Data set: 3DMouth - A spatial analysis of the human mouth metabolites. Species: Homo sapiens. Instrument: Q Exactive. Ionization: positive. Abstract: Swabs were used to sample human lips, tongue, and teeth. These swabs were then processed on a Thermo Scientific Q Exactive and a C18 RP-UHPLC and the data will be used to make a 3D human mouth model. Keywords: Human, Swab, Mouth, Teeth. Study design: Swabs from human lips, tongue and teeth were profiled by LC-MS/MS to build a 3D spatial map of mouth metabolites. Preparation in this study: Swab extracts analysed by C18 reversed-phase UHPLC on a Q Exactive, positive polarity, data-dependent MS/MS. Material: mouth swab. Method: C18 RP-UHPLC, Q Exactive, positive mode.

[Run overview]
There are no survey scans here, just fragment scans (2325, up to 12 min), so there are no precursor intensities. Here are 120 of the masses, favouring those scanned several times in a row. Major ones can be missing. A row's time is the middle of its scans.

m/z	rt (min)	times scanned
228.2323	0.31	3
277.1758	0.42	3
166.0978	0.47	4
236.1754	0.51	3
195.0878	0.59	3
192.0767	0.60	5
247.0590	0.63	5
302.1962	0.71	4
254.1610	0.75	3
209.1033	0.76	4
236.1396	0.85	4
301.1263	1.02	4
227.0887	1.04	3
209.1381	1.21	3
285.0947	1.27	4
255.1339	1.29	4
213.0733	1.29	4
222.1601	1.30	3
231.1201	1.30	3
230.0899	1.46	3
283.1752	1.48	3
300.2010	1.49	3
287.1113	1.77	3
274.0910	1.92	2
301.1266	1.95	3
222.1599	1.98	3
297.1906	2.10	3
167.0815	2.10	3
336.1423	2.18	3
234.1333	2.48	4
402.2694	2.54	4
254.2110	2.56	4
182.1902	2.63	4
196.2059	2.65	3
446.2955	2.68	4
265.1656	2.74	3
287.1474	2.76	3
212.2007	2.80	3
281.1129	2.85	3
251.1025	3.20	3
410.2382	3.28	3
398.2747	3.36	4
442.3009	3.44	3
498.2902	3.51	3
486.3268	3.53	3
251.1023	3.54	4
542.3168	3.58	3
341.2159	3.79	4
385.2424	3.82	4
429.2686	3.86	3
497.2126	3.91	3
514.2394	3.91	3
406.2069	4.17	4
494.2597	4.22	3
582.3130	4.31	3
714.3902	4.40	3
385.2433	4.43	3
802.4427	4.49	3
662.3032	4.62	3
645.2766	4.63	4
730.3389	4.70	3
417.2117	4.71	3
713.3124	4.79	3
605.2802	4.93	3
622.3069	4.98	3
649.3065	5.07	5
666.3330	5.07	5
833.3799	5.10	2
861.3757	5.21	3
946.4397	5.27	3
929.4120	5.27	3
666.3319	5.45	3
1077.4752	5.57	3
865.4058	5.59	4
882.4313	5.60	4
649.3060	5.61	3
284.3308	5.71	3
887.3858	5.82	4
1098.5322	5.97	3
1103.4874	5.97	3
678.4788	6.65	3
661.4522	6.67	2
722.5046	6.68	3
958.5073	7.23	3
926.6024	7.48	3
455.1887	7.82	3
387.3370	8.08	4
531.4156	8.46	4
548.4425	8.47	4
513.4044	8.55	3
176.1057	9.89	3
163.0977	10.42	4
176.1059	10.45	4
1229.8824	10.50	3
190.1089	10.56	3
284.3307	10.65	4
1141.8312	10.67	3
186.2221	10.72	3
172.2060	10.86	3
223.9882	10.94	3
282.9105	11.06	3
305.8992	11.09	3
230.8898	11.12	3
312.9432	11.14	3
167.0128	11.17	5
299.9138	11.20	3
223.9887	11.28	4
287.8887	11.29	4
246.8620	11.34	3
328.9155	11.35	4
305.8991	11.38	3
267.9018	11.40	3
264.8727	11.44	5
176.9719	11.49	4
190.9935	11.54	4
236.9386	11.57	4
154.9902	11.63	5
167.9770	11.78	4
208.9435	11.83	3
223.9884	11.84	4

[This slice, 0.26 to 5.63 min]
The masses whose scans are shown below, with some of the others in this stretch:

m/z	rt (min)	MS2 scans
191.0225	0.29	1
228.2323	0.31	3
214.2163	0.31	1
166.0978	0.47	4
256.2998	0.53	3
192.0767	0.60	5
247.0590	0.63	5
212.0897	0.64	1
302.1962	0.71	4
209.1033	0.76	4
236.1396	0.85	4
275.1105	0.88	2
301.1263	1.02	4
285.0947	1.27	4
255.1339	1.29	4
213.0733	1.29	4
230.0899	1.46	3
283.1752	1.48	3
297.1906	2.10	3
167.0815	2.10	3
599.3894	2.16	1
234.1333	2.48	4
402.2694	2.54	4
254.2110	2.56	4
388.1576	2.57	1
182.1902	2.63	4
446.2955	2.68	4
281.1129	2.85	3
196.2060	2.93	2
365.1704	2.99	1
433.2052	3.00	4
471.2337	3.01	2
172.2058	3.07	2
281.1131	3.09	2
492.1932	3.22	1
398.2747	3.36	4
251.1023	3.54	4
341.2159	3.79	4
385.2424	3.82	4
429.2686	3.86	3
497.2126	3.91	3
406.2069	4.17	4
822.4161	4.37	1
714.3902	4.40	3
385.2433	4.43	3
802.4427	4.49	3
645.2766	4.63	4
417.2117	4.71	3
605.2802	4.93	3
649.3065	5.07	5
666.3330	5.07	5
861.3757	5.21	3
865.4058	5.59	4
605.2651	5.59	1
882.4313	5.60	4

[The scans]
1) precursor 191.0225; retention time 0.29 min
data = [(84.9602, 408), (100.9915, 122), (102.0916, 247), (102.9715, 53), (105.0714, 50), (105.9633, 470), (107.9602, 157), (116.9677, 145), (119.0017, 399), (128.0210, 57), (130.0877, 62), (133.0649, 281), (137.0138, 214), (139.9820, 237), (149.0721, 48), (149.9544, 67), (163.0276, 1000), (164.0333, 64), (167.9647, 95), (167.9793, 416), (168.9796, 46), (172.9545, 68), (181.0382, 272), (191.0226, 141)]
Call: Reads as calcium adduct ion (CaC5H11O5+). A better scan would help confirm this. Estimated probability 0.67.

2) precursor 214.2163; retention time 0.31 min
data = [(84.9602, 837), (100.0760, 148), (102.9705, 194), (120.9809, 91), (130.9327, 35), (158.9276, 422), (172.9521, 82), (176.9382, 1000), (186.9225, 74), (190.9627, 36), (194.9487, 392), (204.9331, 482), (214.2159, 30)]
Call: Ion formula probably C13H28NO+. This ion alone may not settle the call. Some main peaks are unassigned, so the spectrum may be mixed.

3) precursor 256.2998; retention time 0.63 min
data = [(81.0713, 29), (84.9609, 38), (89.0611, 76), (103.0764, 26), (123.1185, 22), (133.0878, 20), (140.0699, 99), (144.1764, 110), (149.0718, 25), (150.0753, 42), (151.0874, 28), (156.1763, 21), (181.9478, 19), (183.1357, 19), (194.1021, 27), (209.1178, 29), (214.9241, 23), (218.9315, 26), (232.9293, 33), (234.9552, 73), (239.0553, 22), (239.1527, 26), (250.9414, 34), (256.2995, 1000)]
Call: Ion formula probably C17H38N+. A better scan would help confirm this.

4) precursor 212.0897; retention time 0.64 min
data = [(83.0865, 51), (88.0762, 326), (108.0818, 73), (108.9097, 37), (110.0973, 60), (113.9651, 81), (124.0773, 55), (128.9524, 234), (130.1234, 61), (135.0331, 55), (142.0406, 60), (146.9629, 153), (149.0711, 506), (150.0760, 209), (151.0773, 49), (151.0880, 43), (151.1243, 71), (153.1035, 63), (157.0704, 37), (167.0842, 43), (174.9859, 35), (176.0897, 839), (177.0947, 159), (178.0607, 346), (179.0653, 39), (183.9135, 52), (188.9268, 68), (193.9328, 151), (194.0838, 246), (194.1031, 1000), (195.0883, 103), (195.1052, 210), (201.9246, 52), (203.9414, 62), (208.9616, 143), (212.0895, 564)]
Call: By mass alone: 110.0973 C7H12N+, 88.0762 C4H10NO+, 83.0865 C6H11+. No confident formula. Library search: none.

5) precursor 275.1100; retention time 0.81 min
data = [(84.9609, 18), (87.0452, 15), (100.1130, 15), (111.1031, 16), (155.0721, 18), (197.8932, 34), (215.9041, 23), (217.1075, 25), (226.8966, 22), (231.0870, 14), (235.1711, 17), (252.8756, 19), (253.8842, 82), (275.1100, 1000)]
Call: Reads as inorganic or metal-containing ion. Estimated probability 0.80.

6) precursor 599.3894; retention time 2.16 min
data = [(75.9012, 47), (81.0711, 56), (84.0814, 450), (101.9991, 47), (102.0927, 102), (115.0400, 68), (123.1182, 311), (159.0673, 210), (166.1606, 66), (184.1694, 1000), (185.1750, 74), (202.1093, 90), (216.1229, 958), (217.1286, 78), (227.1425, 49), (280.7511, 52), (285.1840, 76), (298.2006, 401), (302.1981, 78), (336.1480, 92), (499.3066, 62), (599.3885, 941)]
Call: Ion formula probably C31H55N2O9+. Estimated probability 0.67.
Peaks: 81.0711 C6H9+ | 84.0814 C5H10N+ | 102.0927 C5H12NO+ | 115.0400 C5H7O3+ | 123.1182 C9H15+ | 166.1606 C11H20N+ | 184.1694 C11H22NO+ | 202.1093 C9H16NO4+ | 216.1229 C10H18NO4+ | 227.1425 C16H19O+ | 285.1840 C19H25O2+ | 298.2006 C16H28NO4+ | 302.1981 C15H28NO5+ | 599.3885 C31H55N2O9+ (precursor)

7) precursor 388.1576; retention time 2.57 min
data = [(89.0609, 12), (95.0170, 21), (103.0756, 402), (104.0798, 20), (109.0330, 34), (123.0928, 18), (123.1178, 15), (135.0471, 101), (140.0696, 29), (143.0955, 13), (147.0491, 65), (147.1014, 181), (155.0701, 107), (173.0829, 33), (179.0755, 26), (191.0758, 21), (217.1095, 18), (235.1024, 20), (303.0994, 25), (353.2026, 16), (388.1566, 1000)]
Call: Candidate ion formulas, none certain: C21H23FNO5+, score 0.15. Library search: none.

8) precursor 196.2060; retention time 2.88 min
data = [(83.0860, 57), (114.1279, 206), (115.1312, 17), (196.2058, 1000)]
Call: Likely N,N-Dicyclohexylmethylamine, CN(C1CCCCC1)C1CCCCC1 (C13H25N, [M+H]+). Estimated probability 0.88. Class: Organonitrogen compounds.
Chance of each structure for C13H25N [M+H]+: N,N-Dicyclohexylmethylamine, CN(C1CCCCC1)C1CCCCC1, p=88% | N-hept-6-enylcyclohexanamine, C=CCCCCCNC1CCCCC1, p=5% | not listed, p=7%
Peaks: 83.0860 C6H11+ (piece *C1CCCCC1) | 114.1279 C7H16N+ (piece *N(C)C1CCCCC1) | 196.2058 C13H26N+ (precursor)

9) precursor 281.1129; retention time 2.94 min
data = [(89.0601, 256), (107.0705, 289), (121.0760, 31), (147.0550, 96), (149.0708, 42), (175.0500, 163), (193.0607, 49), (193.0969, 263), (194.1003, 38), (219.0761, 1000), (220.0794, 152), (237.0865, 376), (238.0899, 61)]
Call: Ion formula probably C13H17N2O5+. A better scan would help confirm this. Estimated probability 0.57.
Chance of each structure for C13H18N2O6 [M+H-H2O]+: Cc1ccc(NC(=O)OCCO)cc1NC(=O)OCCO, p=18% | not listed, p=82%
Peaks: 89.0601 C4H9O2+ | 107.0705 C4H11O3+ | 147.0550 C8H7N2O+ | 149.0708 C8H9N2O+ | 175.0500 C9H7N2O2+ | 193.0607 C9H9N2O3+ (loss of C4H8O2) | 193.0969 C10H13N2O2+ (loss of C3H4O3) | 219.0761 C11H11N2O3+ (loss of C2H6O2) | 237.0865 C11H13N2O4+ (loss of C2H4O)

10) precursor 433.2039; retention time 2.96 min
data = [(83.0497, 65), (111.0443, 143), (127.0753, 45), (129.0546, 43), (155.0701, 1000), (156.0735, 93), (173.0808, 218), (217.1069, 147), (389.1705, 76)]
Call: Tentatively 1,4,7,14,17,20-hexaoxacyclohexacosane-8,13,21,26-tetrone, O=C1CCCCC(=O)OCCOCCOC(=O)CCCCC(=O)OCCOCCO1 (C20H32O10, [M+H]+). Estimated probability 0.66.
Chance of each structure for C20H32O10 [M+H]+: 1,4,7,14,17,20-hexaoxacyclohexacosane-8,13,21,26-tetrone, O=C1CCCCC(=O)OCCOCCOC(=O)CCCCC(=O)OCCOCCO1, p=66% | not listed, p=34%
Peaks: 83.0497 C5H7O+ | 111.0443 C6H7O2+ | 127.0753 C7H11O2+ | 129.0546 C6H9O3+ | 173.0808 C8H13O4+ | 217.1069 C10H17O5+

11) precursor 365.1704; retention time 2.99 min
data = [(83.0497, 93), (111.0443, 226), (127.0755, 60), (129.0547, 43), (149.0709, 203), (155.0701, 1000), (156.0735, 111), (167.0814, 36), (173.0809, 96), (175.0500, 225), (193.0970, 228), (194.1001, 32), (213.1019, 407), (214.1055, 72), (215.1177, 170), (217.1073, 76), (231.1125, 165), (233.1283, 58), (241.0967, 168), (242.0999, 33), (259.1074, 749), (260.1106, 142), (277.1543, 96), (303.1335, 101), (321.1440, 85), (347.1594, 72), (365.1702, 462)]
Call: C18H25N2O6+; most likely C18H24N2O6 as [M+H]+. No structure assigned. Estimated probability 0.89.
Peaks: 83.0497 C5H7O+ | 111.0443 C6H7O2+ | 127.0755 C7H11O2+ | 129.0547 C6H9O3+ | 149.0709 C8H9N2O+ | 173.0809 C8H13O4+ | 175.0500 C9H7N2O2+ | 193.0970 C10H13N2O2+ | 213.1019 C13H13N2O+ | 215.1177 C13H15N2O+ | 217.1073 C10H17O5+ | 231.1125 C13H15N2O2+ | 233.1283 C13H17N2O2+ | 259.1074 C14H15N2O3+ | 277.1543 C15H21N2O3+ (loss of C3H4O3) | 303.1335 C16H19N2O4+ (loss of C2H6O2) | 321.1440 C16H21N2O5+ (loss of C2H4O) | 347.1594 C18H23N2O5+ (loss of H2O) | 365.1702 C18H25N2O6+ (precursor)

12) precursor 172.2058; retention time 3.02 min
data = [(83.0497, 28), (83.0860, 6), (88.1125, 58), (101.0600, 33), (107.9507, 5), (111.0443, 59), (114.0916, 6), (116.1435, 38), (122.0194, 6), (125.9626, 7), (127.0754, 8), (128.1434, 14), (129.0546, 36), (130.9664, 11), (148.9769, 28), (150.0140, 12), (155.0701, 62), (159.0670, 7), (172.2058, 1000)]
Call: Mass differences fit C4H8 to 116.1435. By mass alone: 128.1434 C8H18N+, 116.1435 C7H18N+, 88.1125 C5H14N+. No confident formula. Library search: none.

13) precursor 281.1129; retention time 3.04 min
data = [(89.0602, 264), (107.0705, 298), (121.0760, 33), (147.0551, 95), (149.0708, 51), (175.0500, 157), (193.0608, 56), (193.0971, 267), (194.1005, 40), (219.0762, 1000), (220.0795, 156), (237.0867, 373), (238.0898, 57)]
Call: Ion formula probably C13H17N2O5+. A better scan would help confirm this. Estimated probability 0.71.
Chance of each structure for C13H18N2O6 [M+H-H2O]+: Cc1ccc(NC(=O)OCCO)cc1NC(=O)OCCO, p=21% | not listed, p=79%
Peaks: 89.0602 C4H9O2+ | 107.0705 C4H11O3+ | 147.0551 C8H7N2O+ | 149.0708 C8H9N2O+ | 175.0500 C9H7N2O2+ | 193.0608 C9H9N2O3+ (loss of C4H8O2) | 193.0971 C10H13N2O2+ (loss of C3H4O3) | 219.0762 C11H11N2O3+ (loss of C2H6O2) | 237.0867 C11H13N2O4+ (loss of C2H4O)

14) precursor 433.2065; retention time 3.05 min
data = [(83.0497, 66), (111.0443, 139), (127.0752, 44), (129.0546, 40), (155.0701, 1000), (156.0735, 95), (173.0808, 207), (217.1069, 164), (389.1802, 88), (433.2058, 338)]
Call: Tentatively 1,4,7,14,17,20-hexaoxacyclohexacosane-8,13,21,26-tetrone, O=C1CCCCC(=O)OCCOCCOC(=O)CCCCC(=O)OCCOCCO1 (C20H32O10, [M+H]+). Estimated probability 0.67. Class: Carboxylic acids and derivatives.
Chance of each structure for C20H32O10 [M+H]+: 1,4,7,14,17,20-hexaoxacyclohexacosane-8,13,21,26-tetrone, O=C1CCCCC(=O)OCCOCCOC(=O)CCCCC(=O)OCCOCCO1, p=67% | not listed, p=33%
Peaks: 83.0497 C5H7O+ | 111.0443 C6H7O2+ | 127.0752 C7H11O2+ | 173.0808 C8H13O4+ | 217.1069 C10H17O5+ | 389.1802 C18H29O9+ (loss of C2H4O) | 433.2058 C20H33O10+ (precursor)

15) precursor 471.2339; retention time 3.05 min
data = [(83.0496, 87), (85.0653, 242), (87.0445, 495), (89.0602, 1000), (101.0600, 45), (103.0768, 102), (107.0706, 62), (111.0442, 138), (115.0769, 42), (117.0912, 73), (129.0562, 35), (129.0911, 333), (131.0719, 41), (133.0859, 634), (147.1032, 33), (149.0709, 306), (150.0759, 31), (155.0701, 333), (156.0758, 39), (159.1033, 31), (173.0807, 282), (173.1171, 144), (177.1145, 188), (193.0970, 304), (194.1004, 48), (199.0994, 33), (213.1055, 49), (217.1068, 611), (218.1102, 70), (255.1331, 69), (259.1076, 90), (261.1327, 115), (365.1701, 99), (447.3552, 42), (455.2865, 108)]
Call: C22H35N2O9+; most likely C22H34N2O9 as [M+H]+. No structure assigned. A better scan would help confirm this. Estimated probability 0.88.
Peaks: 83.0496 C5H7O+ | 85.0653 C5H9O+ | 87.0445 C4H7O2+ | 89.0602 C4H9O2+ | 101.0600 C5H9O2+ | 103.0768 C5H11O2+ | 107.0706 C4H11O3+ | 111.0442 C6H7O2+ | 115.0769 C6H11O2+ | 117.0912 C6H13O2+ | 129.0911 C7H13O2+ | 131.0719 C6H11O3+ | 133.0859 C6H13O3+ | 149.0709 C8H9N2O+ | 173.0807 C8H13O4+ | 173.1171 C9H17O3+ | 193.0970 C10H13N2O2+ | 217.1068 C10H17O5+ | 255.1331 C12H19N2O4+ | 259.1076 C14H15N2O3+ | 261.1327 C12H21O6+ | 365.1701 C18H25N2O6+

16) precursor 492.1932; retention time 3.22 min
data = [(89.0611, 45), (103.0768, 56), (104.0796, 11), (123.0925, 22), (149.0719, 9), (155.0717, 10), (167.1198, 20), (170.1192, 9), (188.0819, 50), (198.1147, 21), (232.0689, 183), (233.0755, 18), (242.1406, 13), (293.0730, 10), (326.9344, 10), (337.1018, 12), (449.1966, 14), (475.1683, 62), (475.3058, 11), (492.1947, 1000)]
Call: Mass differences fit NH3 to 475.1683. By mass alone: 123.0925 C7H11N2+, 103.0768 C5H11O2+, 89.0611 C4H9O2+. Possible markers: 89.0611 (polyethylene glycol unit). No confident formula. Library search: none.

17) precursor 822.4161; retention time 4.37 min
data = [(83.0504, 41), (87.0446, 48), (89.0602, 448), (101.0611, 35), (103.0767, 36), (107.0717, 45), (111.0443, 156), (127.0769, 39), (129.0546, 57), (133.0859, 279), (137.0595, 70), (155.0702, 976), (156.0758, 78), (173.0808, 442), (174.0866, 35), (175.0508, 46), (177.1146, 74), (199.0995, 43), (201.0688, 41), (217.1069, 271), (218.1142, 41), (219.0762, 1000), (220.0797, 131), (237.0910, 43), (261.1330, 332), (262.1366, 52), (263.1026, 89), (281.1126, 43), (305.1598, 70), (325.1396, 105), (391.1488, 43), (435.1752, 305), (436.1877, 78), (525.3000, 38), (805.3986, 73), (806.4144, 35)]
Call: C38H64NO18+; most likely C19H30O9 as [2M+NH4]+. No structure assigned. This ion alone may not settle the call. Estimated probability 0.83.
Peaks: 83.0504 C5H7O+ | 87.0446 C4H7O2+ | 89.0602 C4H9O2+ | 107.0717 C4H11O3+ | 111.0443 C6H7O2+ | 129.0546 C6H9O3+ | 133.0859 C6H13O3+ | 137.0595 C8H9O2+ | 173.0808 C8H13O4+ | 201.0688 C16H9+ | 217.1069 C10H17O5+ | 237.0910 C16H13O2+ | 261.1330 C12H21O6+ | 305.1598 C14H25O7+ | 391.1488 C31H19+

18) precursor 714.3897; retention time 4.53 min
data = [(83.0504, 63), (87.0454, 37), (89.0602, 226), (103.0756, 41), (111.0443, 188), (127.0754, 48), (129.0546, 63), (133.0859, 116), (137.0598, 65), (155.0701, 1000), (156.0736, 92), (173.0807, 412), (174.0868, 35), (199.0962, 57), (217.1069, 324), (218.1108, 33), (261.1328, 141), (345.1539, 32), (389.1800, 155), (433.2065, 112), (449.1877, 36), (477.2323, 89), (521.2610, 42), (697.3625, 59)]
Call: C32H60NO16+; most likely C32H56O16 as [M+NH4]+. No structure assigned. Estimated probability 0.90.
Peaks: 83.0504 C5H7O+ | 89.0602 C4H9O2+ | 103.0756 C5H11O2+ | 111.0443 C6H7O2+ | 127.0754 C7H11O2+ | 129.0546 C6H9O3+ | 133.0859 C6H13O3+ | 137.0598 C8H9O2+ | 173.0807 C8H13O4+ | 199.0962 C10H15O4+ | 217.1069 C10H17O5+ | 261.1328 C12H21O6+ | 389.1800 C18H29O9+ | 433.2065 C20H33O10+ | 477.2323 C22H37O11+ | 521.2610 C24H41O12+ | 697.3625 C32H57O16+ (loss of NH3)

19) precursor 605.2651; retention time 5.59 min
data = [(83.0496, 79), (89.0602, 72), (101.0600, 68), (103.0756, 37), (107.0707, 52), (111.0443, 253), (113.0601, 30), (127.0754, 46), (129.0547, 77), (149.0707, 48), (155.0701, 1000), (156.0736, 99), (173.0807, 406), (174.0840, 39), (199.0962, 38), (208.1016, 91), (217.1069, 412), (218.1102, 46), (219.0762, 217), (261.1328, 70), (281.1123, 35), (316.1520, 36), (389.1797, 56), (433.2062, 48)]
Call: By mass alone: 107.0707 C4H11O3+, 89.0602 C4H9O2+. No confident formula. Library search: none.

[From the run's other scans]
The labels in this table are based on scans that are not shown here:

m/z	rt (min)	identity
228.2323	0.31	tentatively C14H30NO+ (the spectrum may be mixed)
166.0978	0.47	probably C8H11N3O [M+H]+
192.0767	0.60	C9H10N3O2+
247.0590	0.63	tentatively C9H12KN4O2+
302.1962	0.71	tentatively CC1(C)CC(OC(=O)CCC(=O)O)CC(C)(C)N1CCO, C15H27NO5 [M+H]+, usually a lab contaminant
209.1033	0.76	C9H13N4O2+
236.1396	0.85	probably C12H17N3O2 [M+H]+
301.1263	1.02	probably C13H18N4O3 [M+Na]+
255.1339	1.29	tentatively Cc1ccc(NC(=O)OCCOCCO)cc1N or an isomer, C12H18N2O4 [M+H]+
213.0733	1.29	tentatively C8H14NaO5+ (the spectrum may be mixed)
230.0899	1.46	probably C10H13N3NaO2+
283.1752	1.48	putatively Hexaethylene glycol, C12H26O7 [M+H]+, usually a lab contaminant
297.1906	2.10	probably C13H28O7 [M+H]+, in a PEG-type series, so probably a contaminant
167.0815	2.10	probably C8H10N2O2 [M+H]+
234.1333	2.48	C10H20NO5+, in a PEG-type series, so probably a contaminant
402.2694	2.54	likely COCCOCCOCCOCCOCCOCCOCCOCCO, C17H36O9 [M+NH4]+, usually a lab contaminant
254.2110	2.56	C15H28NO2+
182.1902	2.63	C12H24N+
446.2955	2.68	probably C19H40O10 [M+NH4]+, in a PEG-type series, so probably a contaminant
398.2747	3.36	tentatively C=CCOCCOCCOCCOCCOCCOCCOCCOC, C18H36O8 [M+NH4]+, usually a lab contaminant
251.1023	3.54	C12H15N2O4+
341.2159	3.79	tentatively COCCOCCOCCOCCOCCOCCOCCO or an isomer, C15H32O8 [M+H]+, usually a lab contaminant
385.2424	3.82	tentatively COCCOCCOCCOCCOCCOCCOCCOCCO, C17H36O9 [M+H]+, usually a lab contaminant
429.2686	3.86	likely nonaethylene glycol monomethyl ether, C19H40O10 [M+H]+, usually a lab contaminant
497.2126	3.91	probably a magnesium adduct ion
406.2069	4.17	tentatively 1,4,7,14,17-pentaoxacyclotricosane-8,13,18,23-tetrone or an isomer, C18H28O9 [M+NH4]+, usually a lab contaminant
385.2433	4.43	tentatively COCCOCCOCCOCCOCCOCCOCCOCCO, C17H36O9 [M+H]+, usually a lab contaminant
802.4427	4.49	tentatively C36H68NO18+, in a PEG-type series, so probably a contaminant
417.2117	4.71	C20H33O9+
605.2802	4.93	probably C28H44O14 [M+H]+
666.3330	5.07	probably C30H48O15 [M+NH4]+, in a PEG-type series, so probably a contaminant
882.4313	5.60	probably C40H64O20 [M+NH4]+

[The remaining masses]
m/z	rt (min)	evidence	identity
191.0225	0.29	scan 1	probably a calcium adduct ion
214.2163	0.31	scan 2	tentatively C13H28NO+ (the spectrum may be mixed)
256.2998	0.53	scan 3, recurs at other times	tentatively C17H38N+ (perhaps background, or a peak's tail)
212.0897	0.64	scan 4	unknown
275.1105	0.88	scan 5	probably an inorganic or metal-containing ion
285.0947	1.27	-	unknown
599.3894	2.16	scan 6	tentatively C31H55N2O9+
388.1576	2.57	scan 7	unknown
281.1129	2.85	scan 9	tentatively C13H17N2O5+
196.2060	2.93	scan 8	likely N,N-Dicyclohexylmethylamine, C13H25N [M+H]+, usually a lab contaminant
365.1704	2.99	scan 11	probably C18H24N2O6 [M+H]+
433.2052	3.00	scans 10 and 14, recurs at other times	tentatively 1,4,7,14,17,20-hexaoxacyclohexacosane-8,13,21,26-tetrone, C20H32O10 [M+H]+, usually a lab contaminant (perhaps background, or a peak's tail)
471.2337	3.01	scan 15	probably C22H34N2O9 [M+H]+
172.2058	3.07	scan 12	unknown
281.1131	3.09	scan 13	tentatively C13H17N2O5+
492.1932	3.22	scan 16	unknown
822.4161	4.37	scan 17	probably C19H30O9 [2M+NH4]+
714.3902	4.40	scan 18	probably C32H56O16 [M+NH4]+, in a PEG-type series, so probably a contaminant
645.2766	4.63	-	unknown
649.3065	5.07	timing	probably [M+H]+ of the molecule that gives 666.3330 (C30H48O15), in a PEG-type series, so probably a contaminant
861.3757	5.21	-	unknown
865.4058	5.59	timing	probably [M+H]+ of the molecule that gives 882.4313 (C40H64O20)
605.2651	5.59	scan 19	unknown

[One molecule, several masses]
- At 5.07 min, 2 masses probably come from one molecule, C30H48O15, in a PEG-type series, so probably a contaminant: 666.3330 [M+NH4]+ and 649.3065 [M+H]+.
- At 5.60 min, 2 masses probably come from one molecule, C40H64O20: 882.4313 [M+NH4]+ and 865.4058 [M+H]+.